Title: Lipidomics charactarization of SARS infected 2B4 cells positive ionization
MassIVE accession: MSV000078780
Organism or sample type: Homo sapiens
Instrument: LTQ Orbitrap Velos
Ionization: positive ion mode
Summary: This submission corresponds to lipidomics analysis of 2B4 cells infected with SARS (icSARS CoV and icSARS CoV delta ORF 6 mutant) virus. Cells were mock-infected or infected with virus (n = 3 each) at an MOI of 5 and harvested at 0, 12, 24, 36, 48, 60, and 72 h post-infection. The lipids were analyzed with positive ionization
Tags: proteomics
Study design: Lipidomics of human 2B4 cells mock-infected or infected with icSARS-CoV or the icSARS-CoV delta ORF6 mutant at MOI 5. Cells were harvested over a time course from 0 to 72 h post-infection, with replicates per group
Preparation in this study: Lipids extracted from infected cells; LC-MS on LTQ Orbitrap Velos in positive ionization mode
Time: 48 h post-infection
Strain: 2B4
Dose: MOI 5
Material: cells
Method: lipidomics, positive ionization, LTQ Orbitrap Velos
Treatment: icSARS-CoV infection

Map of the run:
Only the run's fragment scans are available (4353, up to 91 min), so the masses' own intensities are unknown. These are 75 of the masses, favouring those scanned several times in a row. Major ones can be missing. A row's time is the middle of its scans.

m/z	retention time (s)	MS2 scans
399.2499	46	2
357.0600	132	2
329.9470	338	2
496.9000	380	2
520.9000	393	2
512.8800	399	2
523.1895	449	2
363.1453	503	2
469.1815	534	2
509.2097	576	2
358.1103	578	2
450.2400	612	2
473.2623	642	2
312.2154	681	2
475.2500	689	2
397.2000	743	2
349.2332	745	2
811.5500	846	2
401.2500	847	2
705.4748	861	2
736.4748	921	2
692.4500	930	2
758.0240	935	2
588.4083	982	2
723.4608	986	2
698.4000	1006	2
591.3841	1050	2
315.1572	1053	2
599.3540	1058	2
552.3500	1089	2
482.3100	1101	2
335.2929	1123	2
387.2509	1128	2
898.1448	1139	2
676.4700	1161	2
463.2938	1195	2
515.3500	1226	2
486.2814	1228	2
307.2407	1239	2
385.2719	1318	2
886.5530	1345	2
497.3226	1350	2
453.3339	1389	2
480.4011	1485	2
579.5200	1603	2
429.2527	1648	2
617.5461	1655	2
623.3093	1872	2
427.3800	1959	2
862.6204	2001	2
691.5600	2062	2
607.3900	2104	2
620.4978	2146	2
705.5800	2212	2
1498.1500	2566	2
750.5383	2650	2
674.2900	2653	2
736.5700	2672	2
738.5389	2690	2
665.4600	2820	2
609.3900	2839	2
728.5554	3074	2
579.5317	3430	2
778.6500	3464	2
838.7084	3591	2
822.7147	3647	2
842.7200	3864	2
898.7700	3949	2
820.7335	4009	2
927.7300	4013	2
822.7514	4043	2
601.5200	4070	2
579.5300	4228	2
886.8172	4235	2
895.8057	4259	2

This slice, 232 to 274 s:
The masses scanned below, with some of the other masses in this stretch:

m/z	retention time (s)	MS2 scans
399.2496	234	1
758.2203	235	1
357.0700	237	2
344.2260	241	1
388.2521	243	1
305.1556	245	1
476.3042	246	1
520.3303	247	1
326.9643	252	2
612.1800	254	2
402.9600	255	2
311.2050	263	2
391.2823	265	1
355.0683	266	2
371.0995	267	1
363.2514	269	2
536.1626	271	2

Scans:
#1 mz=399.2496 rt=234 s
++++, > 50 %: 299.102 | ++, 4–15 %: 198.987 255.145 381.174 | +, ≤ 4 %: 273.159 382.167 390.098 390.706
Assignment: Ion formula probably C18H40O7P+. A better scan would help confirm this. Much of the strong signal is not assigned to this ion.

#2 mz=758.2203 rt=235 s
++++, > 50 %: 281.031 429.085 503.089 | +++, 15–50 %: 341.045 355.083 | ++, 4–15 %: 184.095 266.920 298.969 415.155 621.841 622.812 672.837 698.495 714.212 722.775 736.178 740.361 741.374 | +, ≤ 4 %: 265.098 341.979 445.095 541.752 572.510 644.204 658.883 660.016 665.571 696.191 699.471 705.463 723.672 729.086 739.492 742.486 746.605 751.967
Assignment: Reads as siloxane background ion. A better scan would help confirm this.

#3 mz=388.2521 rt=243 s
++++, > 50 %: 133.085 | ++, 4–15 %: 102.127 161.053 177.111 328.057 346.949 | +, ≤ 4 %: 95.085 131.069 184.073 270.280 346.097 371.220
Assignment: Likely Octaethylene glycol, OCCOCCOCCOCCOCCOCCOCCOCCO (C16H34O9, [M+NH4]+). Likely class: Organooxygen compounds.
Chance of each structure for C16H34O9 [M+NH4]+: Octaethylene glycol, OCCOCCOCCOCCOCCOCCOCCOCCO 0.87; not listed 0.13
Peak formulas, by exact mass: 133.085: C6H13O3+ from *CCOCCOCCO; 177.111: C8H17O4+ from *CCOCCOCCOCCO

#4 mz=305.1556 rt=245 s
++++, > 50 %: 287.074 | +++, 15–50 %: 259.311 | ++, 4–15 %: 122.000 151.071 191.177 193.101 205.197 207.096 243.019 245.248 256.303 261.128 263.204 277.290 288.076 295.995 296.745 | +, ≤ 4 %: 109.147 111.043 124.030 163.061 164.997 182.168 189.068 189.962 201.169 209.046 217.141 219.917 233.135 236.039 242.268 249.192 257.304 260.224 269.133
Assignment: Ion formula probably C12H26NaO7+. This ion alone may not settle the call. Much of the strong signal is not assigned to this ion.

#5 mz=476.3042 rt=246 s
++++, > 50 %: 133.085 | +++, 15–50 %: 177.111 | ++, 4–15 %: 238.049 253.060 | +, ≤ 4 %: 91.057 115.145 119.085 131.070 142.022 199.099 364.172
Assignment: [M+NH4]+ of C20H42O11; best candidate, uncertain: decaethylene glycol, OCCOCCOCCOCCOCCOCCOCCOCCOCCOCCO. Likely class: Organooxygen compounds.
Chance of each structure for C20H42O11 [M+NH4]+: decaethylene glycol, OCCOCCOCCOCCOCCOCCOCCOCCOCCOCCO 0.59; not listed 0.41
Peak formulas, by exact mass: 133.085: C6H13O3+; 177.111: C8H17O4+

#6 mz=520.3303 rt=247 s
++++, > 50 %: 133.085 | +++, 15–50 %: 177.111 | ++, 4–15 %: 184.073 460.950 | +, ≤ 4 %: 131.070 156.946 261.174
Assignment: Likely undecaethylene glycol, OCCOCCOCCOCCOCCOCCOCCOCCOCCOCCOCCO (C22H46O12, [M+NH4]+). Likely class: Organooxygen compounds.
Chance of each structure for C22H46O12 [M+NH4]+: undecaethylene glycol, OCCOCCOCCOCCOCCOCCOCCOCCOCCOCCOCCO 0.85; not listed 0.15
Peak formulas, by exact mass: 133.085: C6H13O3+ from *CCOCCOCCO; 177.111: C8H17O4+ from *CCOCCOCCOCCO

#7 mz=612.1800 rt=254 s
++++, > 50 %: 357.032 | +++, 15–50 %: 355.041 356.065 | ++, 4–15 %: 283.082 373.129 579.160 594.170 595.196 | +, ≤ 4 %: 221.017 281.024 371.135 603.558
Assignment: Reads as siloxane background ion. A better scan would help confirm this.

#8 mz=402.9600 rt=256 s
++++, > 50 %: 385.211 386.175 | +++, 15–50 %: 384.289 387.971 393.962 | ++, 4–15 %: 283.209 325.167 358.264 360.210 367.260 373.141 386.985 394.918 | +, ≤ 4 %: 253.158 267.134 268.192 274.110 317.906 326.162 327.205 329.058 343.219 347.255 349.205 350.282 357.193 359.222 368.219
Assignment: Reads as inorganic or metal-containing ion. A better scan would help confirm this.

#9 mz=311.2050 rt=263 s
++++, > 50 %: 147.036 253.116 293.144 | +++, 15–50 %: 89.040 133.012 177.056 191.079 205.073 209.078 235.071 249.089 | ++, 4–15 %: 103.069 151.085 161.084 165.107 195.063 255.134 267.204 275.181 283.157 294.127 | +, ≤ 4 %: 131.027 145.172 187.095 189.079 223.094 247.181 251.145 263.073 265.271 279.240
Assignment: Ion formula probably C14H31O7+. A better scan would help confirm this. Much of the strong signal is not assigned to this ion.

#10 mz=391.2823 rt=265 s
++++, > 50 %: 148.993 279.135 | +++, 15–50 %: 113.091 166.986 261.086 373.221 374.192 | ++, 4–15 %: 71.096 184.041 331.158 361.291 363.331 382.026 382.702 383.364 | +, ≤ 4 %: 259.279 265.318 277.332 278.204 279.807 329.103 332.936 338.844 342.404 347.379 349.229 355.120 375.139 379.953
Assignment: Ion formula probably C24H39O4+. A better scan would help confirm this. Much of the strong signal is not assigned to this ion.

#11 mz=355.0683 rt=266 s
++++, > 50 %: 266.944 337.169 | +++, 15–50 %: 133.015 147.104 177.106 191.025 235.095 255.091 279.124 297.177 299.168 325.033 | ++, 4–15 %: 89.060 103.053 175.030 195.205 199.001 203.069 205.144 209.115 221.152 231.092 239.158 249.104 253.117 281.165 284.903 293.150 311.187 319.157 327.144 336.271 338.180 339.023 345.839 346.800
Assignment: Reads as siloxane background ion. A better scan would help confirm this.

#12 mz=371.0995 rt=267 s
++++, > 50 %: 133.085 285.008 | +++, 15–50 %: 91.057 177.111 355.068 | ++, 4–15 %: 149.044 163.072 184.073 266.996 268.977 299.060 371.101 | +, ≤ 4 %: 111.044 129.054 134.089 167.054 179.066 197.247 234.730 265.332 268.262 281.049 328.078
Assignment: Reads as siloxane background ion.

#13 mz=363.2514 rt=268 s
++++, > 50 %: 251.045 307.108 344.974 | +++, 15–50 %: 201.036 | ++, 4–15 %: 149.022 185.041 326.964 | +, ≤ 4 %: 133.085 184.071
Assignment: Ion formula probably C22H35O4+. Much of the strong signal is not assigned to this ion.

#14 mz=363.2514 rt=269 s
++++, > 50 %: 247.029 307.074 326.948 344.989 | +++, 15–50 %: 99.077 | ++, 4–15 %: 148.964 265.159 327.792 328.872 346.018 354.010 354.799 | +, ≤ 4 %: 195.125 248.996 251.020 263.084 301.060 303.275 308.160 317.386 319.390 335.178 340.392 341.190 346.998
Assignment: Ion formula probably C22H35O4+. A better scan would help confirm this. Much of the strong signal is not assigned to this ion.

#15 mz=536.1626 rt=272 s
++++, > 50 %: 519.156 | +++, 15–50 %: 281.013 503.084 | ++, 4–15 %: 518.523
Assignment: Reads as siloxane background ion. A better scan would help confirm this.

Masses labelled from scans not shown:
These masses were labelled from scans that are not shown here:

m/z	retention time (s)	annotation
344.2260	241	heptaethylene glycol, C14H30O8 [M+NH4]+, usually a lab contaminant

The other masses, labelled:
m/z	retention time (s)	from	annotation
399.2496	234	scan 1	tentatively C18H40O7P+ (the spectrum may be mixed)
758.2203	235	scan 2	probably a siloxane background ion
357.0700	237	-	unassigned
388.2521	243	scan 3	likely Octaethylene glycol, C16H34O9 [M+NH4]+, usually a lab contaminant
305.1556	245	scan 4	tentatively C12H26NaO7+ (the spectrum may be mixed)
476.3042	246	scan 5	tentatively decaethylene glycol, C20H42O11 [M+NH4]+, usually a lab contaminant
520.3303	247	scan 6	likely undecaethylene glycol, C22H46O12 [M+NH4]+, usually a lab contaminant
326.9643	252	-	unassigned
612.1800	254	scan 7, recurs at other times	probably a siloxane background ion (perhaps background, or a peak's tail)
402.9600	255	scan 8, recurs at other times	probably an inorganic or metal-containing ion (perhaps background, or a peak's tail)
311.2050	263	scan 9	tentatively C14H31O7+ (the spectrum may be mixed)
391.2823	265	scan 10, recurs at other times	tentatively C24H39O4+ (the spectrum may be mixed) (perhaps background, or a peak's tail)
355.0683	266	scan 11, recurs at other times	probably a siloxane background ion (perhaps background, or a peak's tail)
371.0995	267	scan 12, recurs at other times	probably a siloxane background ion (perhaps background, or a peak's tail)
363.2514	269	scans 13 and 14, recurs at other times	tentatively C22H35O4+ (the spectrum may be mixed) (perhaps background, or a peak's tail)
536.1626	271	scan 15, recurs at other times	probably a siloxane background ion (perhaps background, or a peak's tail)